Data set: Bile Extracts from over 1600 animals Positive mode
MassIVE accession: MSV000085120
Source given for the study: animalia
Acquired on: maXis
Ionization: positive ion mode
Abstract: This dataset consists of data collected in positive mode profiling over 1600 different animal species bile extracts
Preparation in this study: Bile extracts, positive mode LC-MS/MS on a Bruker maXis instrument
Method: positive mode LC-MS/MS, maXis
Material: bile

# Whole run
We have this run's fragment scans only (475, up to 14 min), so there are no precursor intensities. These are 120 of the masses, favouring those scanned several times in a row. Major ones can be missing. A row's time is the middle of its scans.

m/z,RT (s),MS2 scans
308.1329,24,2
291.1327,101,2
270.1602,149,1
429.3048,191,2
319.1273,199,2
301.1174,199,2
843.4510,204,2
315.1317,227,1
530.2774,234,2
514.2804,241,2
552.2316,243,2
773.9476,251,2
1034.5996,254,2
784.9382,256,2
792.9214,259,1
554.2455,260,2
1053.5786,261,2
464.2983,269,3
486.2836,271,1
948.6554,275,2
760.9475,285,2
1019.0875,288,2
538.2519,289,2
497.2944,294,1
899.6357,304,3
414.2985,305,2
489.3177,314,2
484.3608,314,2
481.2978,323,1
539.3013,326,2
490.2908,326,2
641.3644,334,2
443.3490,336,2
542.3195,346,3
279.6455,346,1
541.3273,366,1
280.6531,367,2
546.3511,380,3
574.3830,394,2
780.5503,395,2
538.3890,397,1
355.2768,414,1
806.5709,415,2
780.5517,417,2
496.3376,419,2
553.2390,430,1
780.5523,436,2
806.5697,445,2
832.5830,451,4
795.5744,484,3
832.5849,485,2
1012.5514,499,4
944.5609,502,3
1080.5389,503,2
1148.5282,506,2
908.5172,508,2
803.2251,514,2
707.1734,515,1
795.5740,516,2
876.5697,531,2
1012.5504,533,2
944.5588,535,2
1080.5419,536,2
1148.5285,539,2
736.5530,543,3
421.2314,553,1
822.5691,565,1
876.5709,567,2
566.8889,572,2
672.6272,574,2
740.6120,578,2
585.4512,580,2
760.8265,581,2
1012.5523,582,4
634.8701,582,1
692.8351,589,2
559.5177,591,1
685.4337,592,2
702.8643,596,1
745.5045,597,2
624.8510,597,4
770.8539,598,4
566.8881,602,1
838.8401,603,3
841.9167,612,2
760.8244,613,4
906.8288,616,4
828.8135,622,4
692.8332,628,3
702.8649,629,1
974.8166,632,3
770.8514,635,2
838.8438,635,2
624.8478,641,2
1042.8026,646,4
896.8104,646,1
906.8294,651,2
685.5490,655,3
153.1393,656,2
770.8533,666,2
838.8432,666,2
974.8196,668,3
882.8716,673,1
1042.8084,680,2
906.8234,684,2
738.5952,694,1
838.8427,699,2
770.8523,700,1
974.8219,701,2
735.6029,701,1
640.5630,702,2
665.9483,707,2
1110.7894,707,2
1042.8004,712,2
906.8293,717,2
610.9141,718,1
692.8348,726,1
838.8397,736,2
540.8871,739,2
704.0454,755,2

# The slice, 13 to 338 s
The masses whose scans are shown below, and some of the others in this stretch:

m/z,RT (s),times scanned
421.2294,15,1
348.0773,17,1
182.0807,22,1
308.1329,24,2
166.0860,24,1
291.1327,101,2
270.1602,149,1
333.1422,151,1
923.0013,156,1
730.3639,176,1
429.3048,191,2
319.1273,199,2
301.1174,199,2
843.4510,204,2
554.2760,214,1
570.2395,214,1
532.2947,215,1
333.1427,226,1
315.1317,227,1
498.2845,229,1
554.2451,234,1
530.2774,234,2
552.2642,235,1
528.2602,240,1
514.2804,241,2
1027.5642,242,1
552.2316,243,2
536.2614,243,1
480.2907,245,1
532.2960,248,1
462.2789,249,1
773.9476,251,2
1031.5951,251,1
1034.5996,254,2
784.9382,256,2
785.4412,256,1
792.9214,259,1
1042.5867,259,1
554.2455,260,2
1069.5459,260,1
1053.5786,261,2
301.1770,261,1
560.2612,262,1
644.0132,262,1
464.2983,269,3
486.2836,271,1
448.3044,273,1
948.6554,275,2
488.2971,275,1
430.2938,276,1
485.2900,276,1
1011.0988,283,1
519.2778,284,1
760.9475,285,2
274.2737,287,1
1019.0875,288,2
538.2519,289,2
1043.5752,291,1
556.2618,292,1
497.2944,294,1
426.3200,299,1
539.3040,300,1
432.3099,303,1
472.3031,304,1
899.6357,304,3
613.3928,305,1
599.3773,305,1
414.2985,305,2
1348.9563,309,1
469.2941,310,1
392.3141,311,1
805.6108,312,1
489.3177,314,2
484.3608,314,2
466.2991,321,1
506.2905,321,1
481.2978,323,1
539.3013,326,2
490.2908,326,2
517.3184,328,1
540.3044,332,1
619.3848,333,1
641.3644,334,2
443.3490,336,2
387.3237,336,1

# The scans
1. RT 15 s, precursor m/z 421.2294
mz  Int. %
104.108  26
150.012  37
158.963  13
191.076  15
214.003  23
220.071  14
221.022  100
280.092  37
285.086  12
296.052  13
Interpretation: Best ion formula, uncertain: C18H39NaO7P+. This scan alone may not settle the call.

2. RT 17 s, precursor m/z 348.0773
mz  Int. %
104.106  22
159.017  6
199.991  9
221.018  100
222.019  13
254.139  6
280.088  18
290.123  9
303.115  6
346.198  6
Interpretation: Fragments with one fitting formula: 104.106 C5H14NO+. Often a marker: 104.106 (choline); isomers are possible.

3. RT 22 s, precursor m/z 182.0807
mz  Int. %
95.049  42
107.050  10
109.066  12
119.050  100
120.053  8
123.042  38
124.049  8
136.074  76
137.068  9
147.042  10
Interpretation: The ion is C9H12NO3+. This scan alone may not settle the call.
Peak formulas, by exact mass: 95.049 = C6H7O+ loss of C3H5NO2 | 107.050 = C7H7O+ loss of C2H5NO2 | 109.066 = C7H9O+ loss of C2H3NO2 | 119.050 = C8H7O+ loss of CH5NO2

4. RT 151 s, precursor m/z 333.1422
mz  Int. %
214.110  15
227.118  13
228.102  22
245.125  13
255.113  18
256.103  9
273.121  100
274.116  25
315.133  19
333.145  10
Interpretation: Best ion formula, uncertain: C17H21N2O5+. This ion alone may not settle the call. Some main peaks are unassigned, so the spectrum may be mixed.

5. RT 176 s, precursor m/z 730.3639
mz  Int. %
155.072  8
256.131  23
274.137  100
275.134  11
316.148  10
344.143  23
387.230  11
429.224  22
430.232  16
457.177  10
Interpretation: Ranked ion formulas (unconfirmed): C35H56NO15+ 0.20.

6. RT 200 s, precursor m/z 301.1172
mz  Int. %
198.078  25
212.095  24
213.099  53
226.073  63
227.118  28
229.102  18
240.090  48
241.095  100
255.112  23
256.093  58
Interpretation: Ion C16H17N2O4+, likely [M+H]+ of C16H16N2O4; structure open.
Peak formulas, by exact mass: 227.118 = C14H15N2O+ loss of C2H2O3 | 241.095 = C14H13N2O2+ loss of C2H4O2 | 255.112 = C15H15N2O2+ loss of CH2O2

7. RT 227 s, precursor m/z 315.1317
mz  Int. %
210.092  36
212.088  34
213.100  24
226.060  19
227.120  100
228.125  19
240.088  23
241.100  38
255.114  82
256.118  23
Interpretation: Best ion formula, uncertain: C17H19N2O4+.
Peak formulas, by exact mass: 210.092 = C14H12NO+ | 227.120 = C14H15N2O+ loss of C3H4O3 | 241.100 = C14H13N2O2+ loss of C3H6O2 | 255.114 = C15H15N2O2+ loss of C2H4O2

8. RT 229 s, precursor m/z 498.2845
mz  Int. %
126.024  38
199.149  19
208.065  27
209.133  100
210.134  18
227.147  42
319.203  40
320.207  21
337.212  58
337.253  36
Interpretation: Best ion formula, uncertain: C26H44NO6S+.
Peak formulas, by exact mass: 199.149 = C15H19+ | 208.065 = C7H14NO4S+ | 209.133 = C16H17+ | 227.147 = C13H23OS+ | 319.203 = C23H27O+

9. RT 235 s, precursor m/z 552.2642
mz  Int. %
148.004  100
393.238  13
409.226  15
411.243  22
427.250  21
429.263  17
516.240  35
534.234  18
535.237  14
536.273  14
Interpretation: Ion C26H43NNaO8S+, likely [M+Na]+ of C26H43NO8S; structure open. This scan alone may not settle the call.
Candidates for C26H43NO8S [M+Na]+, with the chance of each: 8% CC(C=CC(=O)NCCS(=O)(=O)O)C1CCC2C3C(O)C(O)C4CC(O)CCC4(C)C3CC(O)C12C | 6% CC12CCC(O)CC1CC(O)C1C2CCC2(C)C(C(CCC(=O)NCCS(=O)(=O)O)C(=O)O)CCC12 (in silico) | 86% none of these
Peak formulas, by exact mass: 409.226 = C19H37O7S+ | 411.243 = C19H39O7S+ | 535.237 = C26H40NaO8S+ loss of NH3

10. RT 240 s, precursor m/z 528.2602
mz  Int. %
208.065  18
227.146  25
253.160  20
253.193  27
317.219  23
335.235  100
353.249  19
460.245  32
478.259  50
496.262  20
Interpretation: Best ion formula, uncertain: C26H42NO8S+.
Peak formulas, by exact mass: 208.065 = C7H14NO4S+ | 227.146 = C13H23OS+ | 253.193 = C19H25+ | 335.235 = C24H31O+

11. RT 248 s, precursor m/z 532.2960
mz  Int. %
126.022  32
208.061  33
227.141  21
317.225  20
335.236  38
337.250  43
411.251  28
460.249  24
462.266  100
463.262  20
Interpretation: Ion C26H46NO8S+, likely [M+H]+ of C26H45NO8S; structure open.
Peak formulas, by exact mass: 126.022 = C2H8NO3S+ | 208.061 = C10H10NO4+ | 227.141 = C16H19O+ | 317.225 = C24H29+ | 335.236 = C24H31O+ | 337.250 = C24H33O+

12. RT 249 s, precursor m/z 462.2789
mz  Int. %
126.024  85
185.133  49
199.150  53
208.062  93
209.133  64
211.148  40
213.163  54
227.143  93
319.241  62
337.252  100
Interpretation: Best ion formula, uncertain: C26H40NO6+. This scan alone may not settle the call.
Peak formulas, by exact mass: 185.133 = C14H17+ | 199.150 = C15H19+ | 208.062 = C10H10NO4+ | 209.133 = C16H17+ | 211.148 = C16H19+ | 213.163 = C16H21+ | 227.143 = C16H19O+ | 319.241 = C24H31+ | 337.252 = C24H33O+

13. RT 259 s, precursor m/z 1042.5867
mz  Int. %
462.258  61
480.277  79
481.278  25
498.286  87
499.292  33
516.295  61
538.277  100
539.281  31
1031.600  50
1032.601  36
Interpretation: Best ion formula, uncertain: C54H92NO14S2+. This ion alone may not settle the call.

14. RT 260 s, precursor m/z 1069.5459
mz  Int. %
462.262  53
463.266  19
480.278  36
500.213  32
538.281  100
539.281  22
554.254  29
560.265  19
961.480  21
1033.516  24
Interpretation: Best ion formula, uncertain: C52H90KN2O14S2+. This ion alone may not settle the call.
Peak formulas, by exact mass: 1033.516 = C52H86KN2O12S2+ loss of 2 H2O

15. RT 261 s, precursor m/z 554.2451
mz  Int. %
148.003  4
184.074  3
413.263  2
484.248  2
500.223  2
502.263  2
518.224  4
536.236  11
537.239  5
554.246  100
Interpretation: Precursor loses H2O to 536.236, 2 H2O to 518.224. Ranked ion formulas (unconfirmed): C30H34F2N3O5+ 0.17.

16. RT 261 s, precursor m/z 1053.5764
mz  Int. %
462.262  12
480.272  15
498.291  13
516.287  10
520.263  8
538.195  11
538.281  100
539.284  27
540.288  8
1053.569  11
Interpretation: The ion is C52H90N2NaO14S2+. Some main peaks are unassigned, so the spectrum may be mixed.

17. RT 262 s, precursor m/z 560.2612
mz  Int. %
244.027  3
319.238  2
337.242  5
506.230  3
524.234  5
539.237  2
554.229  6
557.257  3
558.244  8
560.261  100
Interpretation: Precursor loses 3 H2O to 506.230.

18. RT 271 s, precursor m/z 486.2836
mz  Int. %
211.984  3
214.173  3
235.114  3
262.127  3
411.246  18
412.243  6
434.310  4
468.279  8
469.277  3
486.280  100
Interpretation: Best ion formula, uncertain: C26H41NNaO6+. This scan alone may not settle the call.

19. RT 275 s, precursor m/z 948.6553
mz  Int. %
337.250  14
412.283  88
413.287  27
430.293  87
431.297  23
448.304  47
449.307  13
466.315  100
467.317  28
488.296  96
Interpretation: Best ion formula, uncertain: C52H90N3O12+. This ion alone may not settle the call.

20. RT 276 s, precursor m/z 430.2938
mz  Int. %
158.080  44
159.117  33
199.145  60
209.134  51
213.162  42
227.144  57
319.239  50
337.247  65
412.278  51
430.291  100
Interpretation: The ion is C26H40NO4+.
Peak formulas, by exact mass: 158.080 = C7H12NO3+ | 159.117 = C12H15+ | 209.134 = C16H17+ | 213.162 = C16H21+ | 227.144 = C16H19O+ | 319.239 = C24H31+ | 430.291 = C26H40NO4+ precursor

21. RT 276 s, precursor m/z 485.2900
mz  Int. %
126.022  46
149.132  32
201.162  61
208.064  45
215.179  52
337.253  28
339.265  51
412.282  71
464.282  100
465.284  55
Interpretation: Precursor loses HF to 465.284.

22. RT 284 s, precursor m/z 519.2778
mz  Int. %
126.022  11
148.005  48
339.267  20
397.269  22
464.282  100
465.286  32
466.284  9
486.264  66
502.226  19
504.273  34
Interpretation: Best ion formula, uncertain: C27H44NaO6S+. This ion alone may not settle the call. Some main peaks are unassigned, so the spectrum may be mixed.

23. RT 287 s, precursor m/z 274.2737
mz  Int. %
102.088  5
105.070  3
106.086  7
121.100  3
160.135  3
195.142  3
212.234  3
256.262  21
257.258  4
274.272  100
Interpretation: Ion C16H36NO2+, likely [M+H]+ of C16H35NO2; structure open.
Candidates, with the chance of each: 21% Lauryldiethanolamine, CCCCCCCCCCCCN(CCO)CCO as [M+H]+ | 10% Palmitic acid, CCCCCCCCCCCCCCCC(=O)O as [M+NH4]+ | 69% none of these
Peak formulas, by exact mass: 106.086 = C4H12NO2+ | 121.100 = C9H13+ | 160.135 = C8H18NO2+ | 256.262 = C16H34NO+ loss of H2O | 274.272 = C16H36NO2+ precursor

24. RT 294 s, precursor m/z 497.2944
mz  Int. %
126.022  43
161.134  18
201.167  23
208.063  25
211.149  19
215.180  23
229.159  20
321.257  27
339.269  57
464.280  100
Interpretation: Ion C27H45O6S+, likely [M+H-2H2O]+ of C27H48O8S; structure open. Class: Steroids and steroid derivatives. This scan alone may not settle the call.
Peak formulas, by exact mass: 201.167 = C12H25S+ | 211.149 = C16H19+ | 215.180 = C16H23+ | 229.159 = C16H21O+ | 321.257 = C24H33+

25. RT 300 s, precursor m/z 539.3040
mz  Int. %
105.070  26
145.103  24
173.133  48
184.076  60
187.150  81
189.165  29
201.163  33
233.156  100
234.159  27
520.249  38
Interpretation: Fragments with one fitting formula: 105.070 C8H9+.

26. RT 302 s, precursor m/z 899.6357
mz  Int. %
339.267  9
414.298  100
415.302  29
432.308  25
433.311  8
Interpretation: The ion is C52H87N2O10+. This scan alone may not settle the call.

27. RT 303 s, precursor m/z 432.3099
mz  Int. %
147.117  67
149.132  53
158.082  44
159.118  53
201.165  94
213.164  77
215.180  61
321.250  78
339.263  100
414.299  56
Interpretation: The ion is C26H42NO4+. Possibly formed in the source.
Peak formulas, by exact mass: 147.117 = C11H15+ | 149.132 = C11H17+ | 158.082 = C7H12NO3+ | 159.118 = C12H15+ | 201.165 = C15H21+ | 213.164 = C16H21+ | 215.180 = C16H23+ | 414.299 = C26H40NO3+ loss of H2O

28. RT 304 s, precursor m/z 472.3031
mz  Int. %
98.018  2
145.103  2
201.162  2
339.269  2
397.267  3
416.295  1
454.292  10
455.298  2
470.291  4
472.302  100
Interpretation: [M+Na]+ of C26H43NO5; probably Glycoursodeoxycholic acid, CC(CCC(=O)NCC(=O)O)C1CCC2C3C(O)CC4CC(O)CCC4(C)C3CCC12C or a near isomer.
Peak formulas, by exact mass: 145.103 = C11H13+ | 454.292 = C26H41NNaO4+ loss of H2O | 472.302 = C26H43NNaO5+ precursor

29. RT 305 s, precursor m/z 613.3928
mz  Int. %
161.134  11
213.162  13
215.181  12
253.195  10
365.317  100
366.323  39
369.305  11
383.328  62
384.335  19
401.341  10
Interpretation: Best ion formula, uncertain: C33H57O10+. Some main peaks are unassigned, so the spectrum may be mixed.

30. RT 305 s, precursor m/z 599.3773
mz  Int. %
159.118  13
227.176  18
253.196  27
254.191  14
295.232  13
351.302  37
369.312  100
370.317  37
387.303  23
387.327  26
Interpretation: Ion C32H55O10+, likely [M+H]+ of C32H54O10; structure open. This scan alone may not settle the call.
Peak formulas, by exact mass: 159.118 = C12H15+ | 253.196 = C19H25+ | 369.312 = C26H41O+ | 387.303 = C29H39+ | 387.327 = C26H43O2+

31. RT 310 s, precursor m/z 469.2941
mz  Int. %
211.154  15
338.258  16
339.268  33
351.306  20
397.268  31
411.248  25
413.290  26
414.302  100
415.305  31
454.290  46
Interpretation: Best ion formula, uncertain: C27H42NaO5+. This ion alone may not settle the call. Some main peaks are unassigned, so the spectrum may be mixed.

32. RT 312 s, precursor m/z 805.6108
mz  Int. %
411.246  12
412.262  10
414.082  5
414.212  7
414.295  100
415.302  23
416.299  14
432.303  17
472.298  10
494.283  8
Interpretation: Best ion formula, uncertain: C48H82N2NaO6+.
Candidates for C24H41NO3 [2M+Na]+, with the chance of each: 14% CCCCCC1OCC2(COC(=O)NC3CCCCC3)C(C)C=C(C)C1C2C | 86% none of these
Peak formulas, by exact mass: 494.283 = C28H41NNaO5+

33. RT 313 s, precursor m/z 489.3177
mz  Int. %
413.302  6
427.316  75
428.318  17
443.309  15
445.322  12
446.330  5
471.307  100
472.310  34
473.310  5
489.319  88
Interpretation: Ion C27H46NaO6+, likely [M+Na]+ of C27H46O6; structure open.
Candidates for C27H46O6 [M+Na]+, with the chance of each: 7% CC(CCC(O)C(C)C(=O)O)C1CCC2C3C(O)CC4CC(O)CCC4(C)C3CC(O)C12C | 5% CC(CCCC(C)(O)C(=O)O)C1CCC2C3C(O)CC4CC(O)CCC4(C)C3CC(O)C12C | 88% none of these
Peak formulas, by exact mass: 427.316 = C26H44NaO3+ loss of CH2O3 | 443.309 = C26H44NaO4+ loss of CH2O2 | 471.307 = C27H44NaO5+ loss of H2O | 489.319 = C27H46NaO6+ precursor

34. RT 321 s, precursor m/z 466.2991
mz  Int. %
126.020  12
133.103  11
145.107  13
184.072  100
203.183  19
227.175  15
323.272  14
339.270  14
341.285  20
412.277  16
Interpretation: No annotation.

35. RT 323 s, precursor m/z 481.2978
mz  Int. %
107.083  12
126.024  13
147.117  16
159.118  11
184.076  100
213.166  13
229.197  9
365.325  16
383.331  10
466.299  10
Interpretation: Fragments with one fitting formula: 147.117 C11H15+.

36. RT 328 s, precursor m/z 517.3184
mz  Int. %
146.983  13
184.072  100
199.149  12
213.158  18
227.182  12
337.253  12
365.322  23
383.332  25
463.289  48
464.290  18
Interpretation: Precursor loses 3 H2O to 463.289, C6H12O6 to 337.253.

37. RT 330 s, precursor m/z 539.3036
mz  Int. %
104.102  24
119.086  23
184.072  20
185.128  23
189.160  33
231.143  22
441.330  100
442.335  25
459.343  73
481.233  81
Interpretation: Ion C27H48NaO7S+, likely [M+Na]+ of C27H48O7S; structure open. This scan alone may not settle the call.
Peak formulas, by exact mass: 119.086 = C9H11+ | 231.143 = C12H23O2S+ | 441.330 = C27H46NaO3+ loss of H2O4S | 459.343 = C27H48NaO4+ loss of SO3

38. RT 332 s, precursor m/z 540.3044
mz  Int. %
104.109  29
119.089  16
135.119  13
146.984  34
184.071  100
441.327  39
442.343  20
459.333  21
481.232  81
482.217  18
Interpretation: The ion is C26H48NNaO7P+. This scan alone may not settle the call.
Peak formulas, by exact mass: 146.984 = C4H4O4P+ | 481.232 = C23H39NaO7P+ loss of C3H9N

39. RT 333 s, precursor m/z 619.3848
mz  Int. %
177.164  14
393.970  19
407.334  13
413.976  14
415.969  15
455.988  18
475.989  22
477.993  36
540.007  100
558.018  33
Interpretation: The ion is C35H55O9+. This scan alone may not settle the call. Some main peaks are unassigned, so the spectrum may be mixed.

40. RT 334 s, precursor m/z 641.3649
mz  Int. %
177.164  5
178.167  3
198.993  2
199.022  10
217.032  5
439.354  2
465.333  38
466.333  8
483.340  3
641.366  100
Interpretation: Ion C35H54NaO9+, likely [M+Na]+ of C35H54O9; structure open.
Candidates for C35H54O9 [M+Na]+, with the chance of each: 21% CC1(C)CCC2C(=O)CC3(C)C(=CCC4C5(C)CCC(OC6OC(C(=O)O)C(O)C(O)C6O)C(C)(CO)C5CCC43C)C2C1 | 14% CC1(C)CCC2(O)C(=O)CC3(C)C(=CCC4C5(C)CCC(OC6OC(C(=O)O)C(O)C(O)C6O)C(C)(C)C5CCC43C)C2C1 | 65% none of these
Peak formulas, by exact mass: 177.164 = C13H21+ | 217.032 = C6H10NaO7+ | 465.333 = C29H46NaO3+ | 483.340 = C29H48NaO4+ | 641.366 = C35H54NaO9+ precursor

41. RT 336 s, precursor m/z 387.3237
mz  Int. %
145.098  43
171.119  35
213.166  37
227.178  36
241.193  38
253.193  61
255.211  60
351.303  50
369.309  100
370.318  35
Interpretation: Ion C26H43O2+, likely [M+H-2H2O]+ of C26H46O4; structure open.

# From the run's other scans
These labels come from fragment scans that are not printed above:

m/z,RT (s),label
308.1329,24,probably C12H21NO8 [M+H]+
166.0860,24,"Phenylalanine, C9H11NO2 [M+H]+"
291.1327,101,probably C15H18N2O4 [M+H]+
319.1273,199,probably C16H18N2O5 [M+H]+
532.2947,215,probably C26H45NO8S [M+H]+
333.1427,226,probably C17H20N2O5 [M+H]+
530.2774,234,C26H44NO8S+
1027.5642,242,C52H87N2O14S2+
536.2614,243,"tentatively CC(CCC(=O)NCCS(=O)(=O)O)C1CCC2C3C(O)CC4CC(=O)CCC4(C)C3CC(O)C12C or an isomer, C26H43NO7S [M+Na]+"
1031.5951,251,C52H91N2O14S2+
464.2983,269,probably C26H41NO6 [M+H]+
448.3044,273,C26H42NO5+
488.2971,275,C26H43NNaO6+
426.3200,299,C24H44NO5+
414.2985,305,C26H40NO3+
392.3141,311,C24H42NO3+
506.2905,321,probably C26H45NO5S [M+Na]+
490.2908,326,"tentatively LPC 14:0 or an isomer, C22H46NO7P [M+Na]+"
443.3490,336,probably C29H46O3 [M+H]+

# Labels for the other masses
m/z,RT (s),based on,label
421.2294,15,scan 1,tentatively C18H39NaO7P+
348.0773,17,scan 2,unlabelled
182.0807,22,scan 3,probably C9H12NO3+
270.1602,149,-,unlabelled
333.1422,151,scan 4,tentatively C17H21N2O5+ (the spectrum may be mixed)
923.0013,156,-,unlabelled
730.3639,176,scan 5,unlabelled
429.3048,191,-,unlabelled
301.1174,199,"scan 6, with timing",probably [M+H-H2O]+ of the molecule that gives 319.1273 (C16H18N2O5)
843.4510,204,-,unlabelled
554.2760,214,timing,probably [M+Na]+ of the molecule that gives 532.2947 (C26H45NO8S)
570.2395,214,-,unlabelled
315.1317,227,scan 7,tentatively C17H19N2O4+
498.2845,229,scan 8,tentatively C26H44NO6S+
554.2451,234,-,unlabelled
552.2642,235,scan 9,probably C26H43NO8S [M+Na]+
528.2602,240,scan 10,tentatively C26H42NO8S+
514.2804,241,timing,probably [M+H]+ of the molecule that gives 536.2614 (C26H43NO7S)
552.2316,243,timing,probably [M+K]+ of the molecule that gives 536.2614 (C26H43NO7S)
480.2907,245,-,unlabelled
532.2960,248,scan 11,probably C26H45NO8S [M+H]+
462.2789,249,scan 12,tentatively C26H40NO6+
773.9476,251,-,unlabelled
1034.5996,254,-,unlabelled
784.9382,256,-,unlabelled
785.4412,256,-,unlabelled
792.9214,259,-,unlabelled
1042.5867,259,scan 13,tentatively C54H92NO14S2+
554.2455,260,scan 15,unlabelled
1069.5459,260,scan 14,tentatively C52H90KN2O14S2+
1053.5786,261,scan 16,probably C52H90N2NaO14S2+ (the spectrum may be mixed)
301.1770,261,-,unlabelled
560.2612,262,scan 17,unlabelled
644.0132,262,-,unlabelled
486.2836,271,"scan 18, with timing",probably [M+Na]+ of the molecule that gives 464.2983 (C26H41NO6)
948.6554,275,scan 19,tentatively C52H90N3O12+
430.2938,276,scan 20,C26H40NO4+
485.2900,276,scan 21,unlabelled
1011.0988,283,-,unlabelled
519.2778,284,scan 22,tentatively C27H44NaO6S+ (the spectrum may be mixed)
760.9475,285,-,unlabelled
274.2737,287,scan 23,probably C16H35NO2 [M+H]+
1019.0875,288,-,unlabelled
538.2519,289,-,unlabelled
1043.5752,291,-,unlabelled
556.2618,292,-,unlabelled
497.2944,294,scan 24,probably C27H48O8S [M+H-2H2O]+
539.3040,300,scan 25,unlabelled
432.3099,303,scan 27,C26H42NO4+
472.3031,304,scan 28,"likely Glycoursodeoxycholic acid or an isomer, C26H43NO5 [M+Na]+"
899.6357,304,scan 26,probably C52H87N2O10+
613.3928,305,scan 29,tentatively C33H57O10+ (the spectrum may be mixed)
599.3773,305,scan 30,probably C32H54O10 [M+H]+
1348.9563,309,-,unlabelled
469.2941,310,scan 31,tentatively C27H42NaO5+ (the spectrum may be mixed)
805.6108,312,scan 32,tentatively C48H82N2NaO6+
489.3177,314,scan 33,probably C27H46O6 [M+Na]+
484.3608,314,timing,probably [M+NH4]+ of the molecule that gives 489.3177 (C27H46O6)
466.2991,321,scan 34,unlabelled
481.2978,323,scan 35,unlabelled
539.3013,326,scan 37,probably C27H48O7S [M+Na]+
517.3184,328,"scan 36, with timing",probably [M+H]+ of the molecule that gives 539.3013 (C27H48O7S)
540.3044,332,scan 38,probably C26H48NNaO7P+
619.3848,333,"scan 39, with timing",probably [M+H]+ of the molecule that gives 641.3644 (C35H54O9)
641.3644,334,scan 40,probably C35H54O9 [M+Na]+
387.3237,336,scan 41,probably C26H46O4 [M+H-2H2O]+

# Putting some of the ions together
- At 199 s, 2 masses probably come from one molecule, C16H18N2O5: 319.1273 [M+H]+ and 301.1174 [M+H-H2O]+.
- At 215 s, 2 masses probably come from one molecule, C26H45NO8S: 532.2947 [M+H]+ and 554.2760 [M+Na]+.
- At 243 s, 3 masses probably come from one molecule, tentatively CC(CCC(=O)NCCS(=O)(=O)O)C1CCC2C3C(O)CC4CC(=O)CCC4(C)C3CC(O)C12C or an isomer (C26H43NO7S): 536.2614 [M+Na]+, 514.2804 [M+H]+ and 552.2316 [M+K]+.
- At 269 s, 2 masses probably come from one molecule, C26H41NO6: 464.2983 [M+H]+ and 486.2836 [M+Na]+.
- At 314 s, 2 masses probably come from one molecule, C27H46O6: 489.3177 [M+Na]+ and 484.3608 [M+NH4]+.
- At 326 s, 2 masses probably come from one molecule, C27H48O7S: 539.3013 [M+Na]+ and 517.3184 [M+H]+.
- At 334 s, 2 masses probably come from one molecule, C35H54O9: 641.3644 [M+Na]+ and 619.3848 [M+H]+.